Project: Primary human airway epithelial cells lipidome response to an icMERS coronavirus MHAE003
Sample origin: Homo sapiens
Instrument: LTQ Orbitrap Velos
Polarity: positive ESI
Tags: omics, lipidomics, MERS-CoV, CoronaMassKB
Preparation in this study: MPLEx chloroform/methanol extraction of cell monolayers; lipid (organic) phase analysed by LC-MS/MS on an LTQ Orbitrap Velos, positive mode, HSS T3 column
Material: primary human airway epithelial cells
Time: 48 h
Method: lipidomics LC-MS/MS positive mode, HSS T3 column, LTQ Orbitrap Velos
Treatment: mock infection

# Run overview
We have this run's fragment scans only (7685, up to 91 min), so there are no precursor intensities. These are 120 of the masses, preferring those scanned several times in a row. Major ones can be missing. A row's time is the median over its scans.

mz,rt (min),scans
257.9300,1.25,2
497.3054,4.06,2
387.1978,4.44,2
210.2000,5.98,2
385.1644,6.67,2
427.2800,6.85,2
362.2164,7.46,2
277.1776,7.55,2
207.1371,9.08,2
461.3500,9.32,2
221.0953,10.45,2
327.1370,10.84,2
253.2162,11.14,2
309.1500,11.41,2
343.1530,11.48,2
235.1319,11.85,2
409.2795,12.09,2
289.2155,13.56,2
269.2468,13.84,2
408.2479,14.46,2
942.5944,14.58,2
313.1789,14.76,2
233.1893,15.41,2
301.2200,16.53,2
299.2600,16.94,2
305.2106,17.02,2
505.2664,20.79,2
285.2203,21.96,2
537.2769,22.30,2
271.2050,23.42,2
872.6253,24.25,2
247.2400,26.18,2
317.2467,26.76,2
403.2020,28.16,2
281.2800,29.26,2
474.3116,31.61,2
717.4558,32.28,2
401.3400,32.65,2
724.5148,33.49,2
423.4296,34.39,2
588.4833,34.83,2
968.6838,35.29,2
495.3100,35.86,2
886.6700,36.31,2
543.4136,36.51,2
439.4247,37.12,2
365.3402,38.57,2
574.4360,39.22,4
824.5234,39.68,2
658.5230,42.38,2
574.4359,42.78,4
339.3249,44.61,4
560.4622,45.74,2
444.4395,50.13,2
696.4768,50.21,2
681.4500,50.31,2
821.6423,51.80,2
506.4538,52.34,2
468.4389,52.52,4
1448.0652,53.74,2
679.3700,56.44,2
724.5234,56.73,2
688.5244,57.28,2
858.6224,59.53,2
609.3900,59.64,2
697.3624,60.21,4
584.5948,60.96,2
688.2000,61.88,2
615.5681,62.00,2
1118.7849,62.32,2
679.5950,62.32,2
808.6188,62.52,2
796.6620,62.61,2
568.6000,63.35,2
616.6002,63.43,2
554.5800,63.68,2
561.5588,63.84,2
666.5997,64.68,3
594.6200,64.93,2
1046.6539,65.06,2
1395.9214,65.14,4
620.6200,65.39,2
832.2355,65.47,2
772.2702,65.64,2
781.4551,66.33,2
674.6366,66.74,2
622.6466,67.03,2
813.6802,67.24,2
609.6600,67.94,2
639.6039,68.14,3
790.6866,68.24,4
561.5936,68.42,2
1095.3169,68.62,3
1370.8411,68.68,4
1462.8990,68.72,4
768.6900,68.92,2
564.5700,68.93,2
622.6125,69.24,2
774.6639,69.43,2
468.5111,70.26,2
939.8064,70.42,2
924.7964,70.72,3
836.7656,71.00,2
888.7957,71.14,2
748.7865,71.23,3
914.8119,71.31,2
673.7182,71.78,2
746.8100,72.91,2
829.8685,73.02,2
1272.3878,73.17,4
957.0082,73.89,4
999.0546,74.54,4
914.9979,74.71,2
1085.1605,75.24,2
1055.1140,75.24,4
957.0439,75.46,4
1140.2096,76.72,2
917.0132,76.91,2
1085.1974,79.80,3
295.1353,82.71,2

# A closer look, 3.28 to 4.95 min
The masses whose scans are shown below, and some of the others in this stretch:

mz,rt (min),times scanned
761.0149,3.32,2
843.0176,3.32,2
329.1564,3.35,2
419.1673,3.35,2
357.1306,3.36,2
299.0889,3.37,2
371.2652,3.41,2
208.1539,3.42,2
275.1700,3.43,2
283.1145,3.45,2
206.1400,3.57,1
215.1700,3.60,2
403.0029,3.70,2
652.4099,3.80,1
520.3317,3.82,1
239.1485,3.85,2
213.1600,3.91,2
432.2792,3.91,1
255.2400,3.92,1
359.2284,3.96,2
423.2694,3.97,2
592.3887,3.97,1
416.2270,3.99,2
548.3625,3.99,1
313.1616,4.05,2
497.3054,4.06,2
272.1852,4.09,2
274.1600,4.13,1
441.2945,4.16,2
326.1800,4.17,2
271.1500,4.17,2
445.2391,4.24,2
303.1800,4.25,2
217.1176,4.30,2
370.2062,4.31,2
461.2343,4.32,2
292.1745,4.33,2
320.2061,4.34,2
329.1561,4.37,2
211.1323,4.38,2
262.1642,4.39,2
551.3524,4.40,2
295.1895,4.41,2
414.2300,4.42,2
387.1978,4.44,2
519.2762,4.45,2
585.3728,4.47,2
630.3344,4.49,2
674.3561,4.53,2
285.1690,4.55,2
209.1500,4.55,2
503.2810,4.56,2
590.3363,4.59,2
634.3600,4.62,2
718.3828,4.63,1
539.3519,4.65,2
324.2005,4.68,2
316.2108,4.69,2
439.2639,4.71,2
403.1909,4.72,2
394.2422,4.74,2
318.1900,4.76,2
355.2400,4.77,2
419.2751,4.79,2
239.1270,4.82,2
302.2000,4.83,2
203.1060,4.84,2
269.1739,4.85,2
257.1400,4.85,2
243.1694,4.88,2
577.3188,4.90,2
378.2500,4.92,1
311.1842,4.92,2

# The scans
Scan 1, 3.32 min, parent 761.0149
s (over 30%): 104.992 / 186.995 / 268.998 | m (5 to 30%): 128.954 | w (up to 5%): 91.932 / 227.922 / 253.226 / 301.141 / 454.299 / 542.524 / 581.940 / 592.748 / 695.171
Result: Probably not a sample metabolite as such: salt cluster ion, C18H27O18Na10+. Estimated probability 0.85.

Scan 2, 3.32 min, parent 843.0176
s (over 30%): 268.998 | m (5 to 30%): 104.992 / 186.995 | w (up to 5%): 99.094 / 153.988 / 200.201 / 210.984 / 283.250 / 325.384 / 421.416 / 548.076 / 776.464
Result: Probably not a sample metabolite as such: salt cluster ion, C20H30O20Na11+. Estimated probability 0.66.

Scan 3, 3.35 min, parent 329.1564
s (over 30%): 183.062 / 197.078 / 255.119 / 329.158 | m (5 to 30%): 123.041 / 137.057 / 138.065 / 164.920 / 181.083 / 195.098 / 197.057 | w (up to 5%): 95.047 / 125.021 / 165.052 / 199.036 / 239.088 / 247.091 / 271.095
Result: Likely formula C14H26O7 ([M+Na]+, ion C14H26NaO7+). This scan alone may not settle the call. Estimated probability 0.75.
Fragment ions:
123.041 C5H8NaO2+
125.021 C4H6NaO3+
137.057 C6H10NaO2+ (C8H16O5 lost)
165.052 C7H10NaO3+ (C7H16O4 lost)
181.083 C8H14NaO3+ (C6H12O4 lost)
183.062 C7H12NaO4+ (C7H14O3 lost)
195.098 C9H16NaO3+ (C5H10O4 lost)
197.078 C8H14NaO4+ (C6H12O3 lost)
239.088 C10H16NaO5+ (C4H10O2 lost)
255.119 C11H20NaO5+ (C3H6O2 lost)
329.158 precursor

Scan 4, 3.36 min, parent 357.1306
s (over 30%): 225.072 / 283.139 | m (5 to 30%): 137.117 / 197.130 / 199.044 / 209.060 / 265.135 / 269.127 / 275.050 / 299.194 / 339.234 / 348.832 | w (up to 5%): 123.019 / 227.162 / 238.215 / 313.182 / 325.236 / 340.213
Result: Ion formula probably C20H21O6+. Some main peaks are unassigned, so the spectrum may be mixed.

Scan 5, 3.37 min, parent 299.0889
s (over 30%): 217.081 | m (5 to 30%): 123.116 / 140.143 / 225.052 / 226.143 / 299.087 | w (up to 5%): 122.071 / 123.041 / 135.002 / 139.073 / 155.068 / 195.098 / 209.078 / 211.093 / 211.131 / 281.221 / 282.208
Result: Not annotated.

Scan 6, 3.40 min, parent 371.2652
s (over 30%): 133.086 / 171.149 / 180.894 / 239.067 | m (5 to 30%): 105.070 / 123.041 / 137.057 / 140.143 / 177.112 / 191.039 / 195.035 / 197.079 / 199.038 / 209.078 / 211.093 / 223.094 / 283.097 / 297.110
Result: Reads as siloxane background ion. This scan alone may not settle the call. Estimated probability 0.93.

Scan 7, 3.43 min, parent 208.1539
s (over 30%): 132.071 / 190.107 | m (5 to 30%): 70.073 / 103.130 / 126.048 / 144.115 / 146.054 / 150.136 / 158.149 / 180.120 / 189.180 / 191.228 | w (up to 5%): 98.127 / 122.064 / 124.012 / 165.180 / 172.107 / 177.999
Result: The ion is C9H22NO4+. This scan alone may not settle the call. Some main peaks are unassigned, so the spectrum may be mixed.

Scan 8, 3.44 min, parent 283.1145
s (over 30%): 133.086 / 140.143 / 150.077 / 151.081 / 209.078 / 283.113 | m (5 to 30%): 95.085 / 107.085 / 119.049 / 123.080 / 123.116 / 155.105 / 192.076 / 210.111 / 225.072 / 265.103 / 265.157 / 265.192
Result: The ion is C12H20NaO6+. This scan alone may not settle the call.

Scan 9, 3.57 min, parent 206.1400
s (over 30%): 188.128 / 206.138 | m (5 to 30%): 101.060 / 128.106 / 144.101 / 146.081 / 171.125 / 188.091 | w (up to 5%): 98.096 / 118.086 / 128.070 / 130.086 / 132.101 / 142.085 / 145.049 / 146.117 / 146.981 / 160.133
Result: Ion formula probably C9H20NO4+. Estimated probability 0.89.
Chance of each structure for C9H19NO4 [M+H]+:
2-(hydroxymethyl)-6-propylpiperidine-3,4,5-triol, CCCC1NC(CO)C(O)C(O)C1O: 15%
Dexpanthenol, CC(C)(CO)C(O)C(=O)NCCCO: 4%
2-propylazepane-3,4,5,6-tetrol, CCCC1NCC(O)C(O)C(O)C1O: 4%
other: 77%
Fragment ions:
98.096 C6H12N+ (C3H8O4 lost)
101.060 C5H9O2+ (C4H11NO2 lost)
118.086 C5H12NO2+ (C4H8O2 lost)
128.106 C7H14NO+ (C2H6O3 lost)
130.086 C6H12NO2+ (C3H8O2 lost)
144.101 C7H14NO2+ (C2H6O2 lost)
146.081 C6H12NO3+ (C3H8O lost)
146.117 C7H16NO2+ (C2H4O2 lost)
188.128 C9H18NO3+ (H2O lost)
206.138 precursor

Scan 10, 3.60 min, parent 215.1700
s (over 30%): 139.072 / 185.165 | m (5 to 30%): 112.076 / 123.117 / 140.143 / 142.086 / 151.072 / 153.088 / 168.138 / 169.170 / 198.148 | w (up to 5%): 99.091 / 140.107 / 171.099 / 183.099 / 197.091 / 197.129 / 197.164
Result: Low-mass fragments fit 140.143 C9H18N+.

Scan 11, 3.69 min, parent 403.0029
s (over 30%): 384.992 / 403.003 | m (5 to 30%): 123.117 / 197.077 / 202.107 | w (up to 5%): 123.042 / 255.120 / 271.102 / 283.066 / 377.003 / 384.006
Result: Losses from the precursor: H2O to 384.992. Low-mass fragments fit 123.117 C9H15+.

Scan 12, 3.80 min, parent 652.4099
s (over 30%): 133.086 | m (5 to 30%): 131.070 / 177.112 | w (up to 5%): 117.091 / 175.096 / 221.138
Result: [M+NH4]+ of C28H58O15, probably HO-PEG14-OH, OCCOCCOCCOCCOCCOCCOCCOCCOCCOCCOCCOCCOCCOCCO. Estimated probability 0.82. Class: Organooxygen compounds.
Chance of each structure for C28H58O15 [M+NH4]+:
HO-PEG14-OH, OCCOCCOCCOCCOCCOCCOCCOCCOCCOCCOCCOCCOCCOCCO: 82%
other: 18%
Fragment ions:
131.070 C6H11O3+
133.086 C6H13O3+ from *CCOCCOCCO
175.096 C8H15O4+
177.112 C8H17O4+ from *CCOCCOCCOCCO

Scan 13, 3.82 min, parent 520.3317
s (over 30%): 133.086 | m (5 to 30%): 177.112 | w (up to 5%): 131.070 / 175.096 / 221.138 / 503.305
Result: [M+NH4]+ of C22H46O12, probably undecaethylene glycol, OCCOCCOCCOCCOCCOCCOCCOCCOCCOCCOCCO. Estimated probability 0.87. Class: Organooxygen compounds.
Chance of each structure for C22H46O12 [M+NH4]+:
undecaethylene glycol, OCCOCCOCCOCCOCCOCCOCCOCCOCCOCCOCCO: 87%
other: 13%
Fragment ions:
131.070 C6H11O3+
133.086 C6H13O3+ from *CCOCCOCCO
177.112 C8H17O4+ from *CCOCCOCCOCCO

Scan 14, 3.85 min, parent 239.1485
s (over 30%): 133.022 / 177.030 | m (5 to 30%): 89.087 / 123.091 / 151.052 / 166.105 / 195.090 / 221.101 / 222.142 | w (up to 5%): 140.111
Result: Ion formula probably C10H23O6+. This scan alone may not settle the call. Some main peaks are unassigned, so the spectrum may be mixed.

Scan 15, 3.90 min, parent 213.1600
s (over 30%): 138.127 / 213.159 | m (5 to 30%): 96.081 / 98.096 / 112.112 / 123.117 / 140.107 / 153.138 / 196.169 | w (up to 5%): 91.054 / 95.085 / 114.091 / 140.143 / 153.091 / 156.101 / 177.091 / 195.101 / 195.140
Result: Ion formula probably C11H21N2O2+. Estimated probability 0.73.
Fragment ions:
91.054 C7H7+
96.081 C6H10N+ (C5H11NO2 lost)
98.096 C6H12N+ (C5H9NO2 lost)
112.112 C7H14N+ (C4H7NO2 lost)
114.091 C6H12NO+ (C5H9NO lost)
123.117 C9H15+ (C2H6N2O2 lost)
138.127 C9H16N+ (C2H5NO2 lost)
140.107 C8H14NO+ (C3H7NO lost)
140.143 C9H18N+ (C2H3NO2 lost)
153.091 C9H13O2+ (C2H8N2 lost)
153.138 C9H17N2+ (C2H4O2 lost)
156.101 C8H14NO2+ (C3H7N lost)
213.159 precursor

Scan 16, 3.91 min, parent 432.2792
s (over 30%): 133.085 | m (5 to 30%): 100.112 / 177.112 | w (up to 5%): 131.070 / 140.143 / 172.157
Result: [M+NH4]+ of C18H38O10, probably Nonaethylene glycol, OCCOCCOCCOCCOCCOCCOCCOCCOCCO. Estimated probability 0.88.
Chance of each structure for C18H38O10 [M+NH4]+:
Nonaethylene glycol, OCCOCCOCCOCCOCCOCCOCCOCCOCCO: 88%
other: 12%
Fragment ions:
133.085 C6H13O3+ from *CCOCCOCCO
177.112 C8H17O4+ from *CCOCCOCCOCCO

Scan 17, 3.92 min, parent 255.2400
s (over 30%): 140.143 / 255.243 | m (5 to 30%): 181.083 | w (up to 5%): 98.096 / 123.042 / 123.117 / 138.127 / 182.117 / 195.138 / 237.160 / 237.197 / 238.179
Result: Likely formula C15H30N2O ([M+H]+, ion C15H31N2O+). Estimated probability 0.75.
Fragment ions:
123.117 C9H15+ (C6H16N2O lost)
140.143 C9H18N+ (C6H13NO lost)
255.243 precursor

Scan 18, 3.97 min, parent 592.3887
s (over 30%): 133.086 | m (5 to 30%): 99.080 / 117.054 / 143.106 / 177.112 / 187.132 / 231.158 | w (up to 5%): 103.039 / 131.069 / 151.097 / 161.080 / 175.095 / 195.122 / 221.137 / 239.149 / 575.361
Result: Ion formula probably C26H58NO13+. Estimated probability 0.62.
Chance of each structure for C26H54O13 [M+NH4]+:
OCCOCCOCCOCCOCCOCCCCOCCOCCOCCOCCOCCOCCO: 15%
other: 85%
Fragment ions:
99.080 C6H11O+
103.039 C4H7O3+
117.054 C5H9O3+
131.069 C6H11O3+
133.086 C6H13O3+
143.106 C8H15O2+
151.097 C6H15O4+
177.112 C8H17O4+
187.132 C10H19O3+
195.122 C8H19O5+
231.158 C12H23O4+

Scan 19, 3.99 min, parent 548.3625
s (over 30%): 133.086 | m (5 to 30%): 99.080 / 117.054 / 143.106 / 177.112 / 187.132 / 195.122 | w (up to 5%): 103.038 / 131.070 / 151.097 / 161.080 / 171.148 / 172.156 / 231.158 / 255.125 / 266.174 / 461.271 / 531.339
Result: Likely formula C24H50O12 ([M+NH4]+, ion C24H54NO12+). Estimated probability 0.81.
Fragment ions:
99.080 C6H11O+
117.054 C5H9O3+
131.070 C6H11O3+
133.086 C6H13O3+
143.106 C8H15O2+
177.112 C8H17O4+
187.132 C10H19O3+
195.122 C8H19O5+

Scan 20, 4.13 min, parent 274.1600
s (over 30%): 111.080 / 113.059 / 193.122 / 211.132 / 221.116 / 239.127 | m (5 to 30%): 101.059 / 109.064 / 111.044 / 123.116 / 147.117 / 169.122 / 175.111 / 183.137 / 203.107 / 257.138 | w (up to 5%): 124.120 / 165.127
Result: Low-mass fragments fit 123.116 C9H15+.

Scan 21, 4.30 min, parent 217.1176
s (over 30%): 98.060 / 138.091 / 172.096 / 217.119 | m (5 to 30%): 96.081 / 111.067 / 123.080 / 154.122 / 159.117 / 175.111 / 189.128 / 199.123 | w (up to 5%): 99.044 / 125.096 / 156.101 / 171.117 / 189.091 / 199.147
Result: The ion is C9H17N2O4+. Estimated probability 0.99.
Fragment ions:
96.081 C6H10N+ (C3H7NO4 lost)
98.060 C5H8NO+ (C4H9NO3 lost)
99.044 C5H7O2+ (C4H10N2O2 lost)
123.080 C8H11O+ (CH6N2O3 lost)
125.096 C8H13O+ (CH4N2O3 lost)
138.091 C8H12NO+ (CH5NO3 lost)
156.101 C8H14NO2+ (CH3NO2 lost)
172.096 C8H14NO3+ (CH3NO lost)
217.119 precursor

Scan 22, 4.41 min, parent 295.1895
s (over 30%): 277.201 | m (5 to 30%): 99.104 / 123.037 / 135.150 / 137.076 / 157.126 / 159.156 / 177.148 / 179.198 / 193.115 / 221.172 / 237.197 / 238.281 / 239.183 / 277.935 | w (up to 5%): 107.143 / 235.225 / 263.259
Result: The ion is C17H27O4+. This scan alone may not settle the call. Some main peaks are unassigned, so the spectrum may be mixed.

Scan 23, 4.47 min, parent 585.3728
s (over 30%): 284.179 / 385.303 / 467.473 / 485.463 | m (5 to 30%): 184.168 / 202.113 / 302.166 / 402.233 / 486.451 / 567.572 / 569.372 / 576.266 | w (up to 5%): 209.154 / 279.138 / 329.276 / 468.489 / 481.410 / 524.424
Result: Ion formula probably C30H53N2O9+. This scan alone may not settle the call. Some main peaks are unassigned, so the spectrum may be mixed.

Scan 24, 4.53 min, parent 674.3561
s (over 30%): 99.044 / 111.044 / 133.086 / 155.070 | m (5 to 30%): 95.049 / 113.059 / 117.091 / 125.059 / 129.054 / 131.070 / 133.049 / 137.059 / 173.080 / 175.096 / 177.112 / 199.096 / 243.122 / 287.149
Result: Likely formula C29H52O16 ([M+NH4]+, ion C29H56NO16+). Estimated probability 0.86.
Fragment ions:
95.049 C6H7O+
99.044 C5H7O2+
111.044 C6H7O2+
113.059 C6H9O2+
117.091 C6H13O2+
125.059 C7H9O2+
129.054 C6H9O3+
131.070 C6H11O3+
133.049 C5H9O4+
133.086 C6H13O3+
137.059 C8H9O2+
155.070 C8H11O3+
173.080 C8H13O4+
175.096 C8H15O4+
177.112 C8H17O4+
199.096 C10H15O4+
243.122 C12H19O5+
287.149 C14H23O6+

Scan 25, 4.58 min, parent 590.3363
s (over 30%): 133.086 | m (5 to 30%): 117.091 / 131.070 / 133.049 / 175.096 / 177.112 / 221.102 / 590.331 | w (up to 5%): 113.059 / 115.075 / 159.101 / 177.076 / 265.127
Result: Likely formula C25H48O14 ([M+NH4]+, ion C25H52NO14+). Estimated probability 0.96.
Chance of each structure:
C=COCCOCCOCCOCCOCCOCCOCCOCCOCCOCCOCCOC(=O)O as [M+NH4]+ (in silico): 7%
NCCOCCOCCOCCOCCOCCOCCOCCOCCOCCOCCOCCOC(=O)O as [M+H]+: 6%
C=COC(=O)OCCOCCOCCOCCOCCOCCOCCOCCOCCOCCOCCO as [M+NH4]+ (in silico): 4%
other: 83%
Fragment ions:
117.091 C6H13O2+
131.070 C6H11O3+
133.049 C5H9O4+
133.086 C6H13O3+
175.096 C8H15O4+
177.112 C8H17O4+
221.102 C9H17O6+
590.331 precursor

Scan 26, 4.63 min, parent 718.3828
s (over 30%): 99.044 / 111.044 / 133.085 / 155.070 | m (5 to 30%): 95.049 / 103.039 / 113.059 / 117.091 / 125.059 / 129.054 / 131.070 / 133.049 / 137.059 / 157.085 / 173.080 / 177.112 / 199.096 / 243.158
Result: Likely formula C31H56O17 ([M+NH4]+, ion C31H60NO17+). Estimated probability 0.82.
Fragment ions:
95.049 C6H7O+
99.044 C5H7O2+
103.039 C4H7O3+
111.044 C6H7O2+
113.059 C6H9O2+
117.091 C6H13O2+
125.059 C7H9O2+
129.054 C6H9O3+
131.070 C6H11O3+
133.049 C5H9O4+
133.085 C6H13O3+
137.059 C8H9O2+
155.070 C8H11O3+
157.085 C8H13O3+
173.080 C8H13O4+
177.112 C8H17O4+
199.096 C10H15O4+
243.158 C13H23O4+

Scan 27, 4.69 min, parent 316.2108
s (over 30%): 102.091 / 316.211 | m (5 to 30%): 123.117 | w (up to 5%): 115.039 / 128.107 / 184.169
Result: Likely formula C16H29NO5 ([M+H]+, ion C16H30NO5+). Estimated probability 0.90.
Chance of each structure for C16H29NO5 [M+H]+:
COC(=O)CCC(=O)OCCN1C(C)(C)CC(O)CC1(C)C: 11%
CC1(C)CC(OC(=O)CCCC(=O)O)CC(C)(C)N1CCO (in silico): 3%
COC(=O)CCC(=O)OC1CC(C)(C)N(CCO)C(C)(C)C1 (in silico): 3%
other: 83%
Fragment ions:
102.091 C5H12NO+
123.117 C9H15+ (C7H15NO5 lost)
128.107 C7H14NO+ (C9H16O4 lost)
184.169 C11H22NO+ (C5H8O4 lost)
316.211 precursor

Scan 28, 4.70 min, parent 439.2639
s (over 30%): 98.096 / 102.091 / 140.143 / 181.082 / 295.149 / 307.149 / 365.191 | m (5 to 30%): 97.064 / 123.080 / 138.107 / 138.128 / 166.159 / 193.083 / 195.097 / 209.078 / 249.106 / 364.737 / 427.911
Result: Low-mass fragments fit 166.159 C11H20N+, 140.143 C9H18N+, 138.128 C9H16N+, 98.096 C6H12N+.

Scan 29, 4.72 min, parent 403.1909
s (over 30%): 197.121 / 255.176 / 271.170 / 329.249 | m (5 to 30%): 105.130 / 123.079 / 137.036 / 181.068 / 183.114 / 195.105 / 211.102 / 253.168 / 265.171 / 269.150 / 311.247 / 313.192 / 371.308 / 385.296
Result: Ion formula probably C17H32NaO9+. This scan alone may not settle the call. Some main peaks are unassigned, so the spectrum may be mixed.

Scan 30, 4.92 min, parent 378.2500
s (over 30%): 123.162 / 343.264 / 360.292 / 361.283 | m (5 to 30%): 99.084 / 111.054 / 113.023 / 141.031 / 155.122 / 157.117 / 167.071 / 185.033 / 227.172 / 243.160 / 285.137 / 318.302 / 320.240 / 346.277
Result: Low-mass fragments fit 113.023 C5H5O3+, 111.054 C5H7N2O+.

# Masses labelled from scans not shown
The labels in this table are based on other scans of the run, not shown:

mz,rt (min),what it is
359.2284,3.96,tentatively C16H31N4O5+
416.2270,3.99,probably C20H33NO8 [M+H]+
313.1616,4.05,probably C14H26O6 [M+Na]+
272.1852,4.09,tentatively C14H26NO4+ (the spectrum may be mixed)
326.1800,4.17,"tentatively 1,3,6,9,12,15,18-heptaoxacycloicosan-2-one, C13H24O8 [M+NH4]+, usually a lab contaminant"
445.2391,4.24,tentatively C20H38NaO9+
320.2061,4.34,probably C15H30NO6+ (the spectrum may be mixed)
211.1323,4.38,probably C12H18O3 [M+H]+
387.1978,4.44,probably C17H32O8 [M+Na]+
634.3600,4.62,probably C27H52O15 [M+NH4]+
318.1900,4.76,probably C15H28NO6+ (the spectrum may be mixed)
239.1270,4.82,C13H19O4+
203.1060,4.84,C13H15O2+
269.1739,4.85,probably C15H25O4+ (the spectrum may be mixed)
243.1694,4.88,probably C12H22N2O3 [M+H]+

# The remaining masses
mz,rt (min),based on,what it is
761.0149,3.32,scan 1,probably a salt cluster ion
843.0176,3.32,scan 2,probably a salt cluster ion
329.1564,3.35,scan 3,probably C14H26O7 [M+Na]+
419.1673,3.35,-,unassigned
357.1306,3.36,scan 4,tentatively C20H21O6+ (the spectrum may be mixed)
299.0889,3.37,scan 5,unassigned
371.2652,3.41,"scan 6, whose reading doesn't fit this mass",unassigned
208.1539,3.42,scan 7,probably C9H22NO4+ (the spectrum may be mixed)
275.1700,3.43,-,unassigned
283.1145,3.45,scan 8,probably C12H20NaO6+
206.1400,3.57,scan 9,tentatively C9H20NO4+
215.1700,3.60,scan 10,unassigned
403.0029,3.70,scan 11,unassigned
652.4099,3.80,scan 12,"likely HO-PEG14-OH, C28H58O15 [M+NH4]+, usually a lab contaminant"
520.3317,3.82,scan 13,"likely undecaethylene glycol, C22H46O12 [M+NH4]+, usually a lab contaminant"
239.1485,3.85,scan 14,tentatively C10H23O6+ (the spectrum may be mixed)
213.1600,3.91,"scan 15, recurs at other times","tentatively C11H21N2O2+ (perhaps background, or a peak's tail)"
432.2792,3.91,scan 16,"likely Nonaethylene glycol, C18H38O10 [M+NH4]+, usually a lab contaminant"
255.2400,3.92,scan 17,probably C15H30N2O [M+H]+
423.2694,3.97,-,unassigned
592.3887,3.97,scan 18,tentatively C26H58NO13+
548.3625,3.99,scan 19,probably C24H50O12 [M+NH4]+
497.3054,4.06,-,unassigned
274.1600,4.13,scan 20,unassigned
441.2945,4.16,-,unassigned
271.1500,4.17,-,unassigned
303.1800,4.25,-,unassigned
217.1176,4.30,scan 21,C9H17N2O4+
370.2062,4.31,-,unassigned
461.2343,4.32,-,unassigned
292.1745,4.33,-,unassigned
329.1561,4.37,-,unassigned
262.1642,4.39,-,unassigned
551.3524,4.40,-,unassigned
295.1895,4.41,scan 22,probably C17H27O4+ (the spectrum may be mixed)
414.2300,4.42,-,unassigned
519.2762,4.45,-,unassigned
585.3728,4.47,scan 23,tentatively C30H53N2O9+ (the spectrum may be mixed)
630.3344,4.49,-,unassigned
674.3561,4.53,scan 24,probably C29H52O16 [M+NH4]+
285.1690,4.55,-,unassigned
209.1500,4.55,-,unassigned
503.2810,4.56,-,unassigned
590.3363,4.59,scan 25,probably C25H48O14 [M+NH4]+
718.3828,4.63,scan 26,probably C31H56O17 [M+NH4]+
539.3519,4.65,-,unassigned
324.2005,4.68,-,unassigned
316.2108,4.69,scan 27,probably C16H29NO5 [M+H]+
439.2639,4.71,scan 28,unassigned
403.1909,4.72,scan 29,tentatively C17H32NaO9+ (the spectrum may be mixed)
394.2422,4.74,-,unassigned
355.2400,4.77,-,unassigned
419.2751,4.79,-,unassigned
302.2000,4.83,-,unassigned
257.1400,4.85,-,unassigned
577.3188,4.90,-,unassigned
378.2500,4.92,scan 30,unassigned
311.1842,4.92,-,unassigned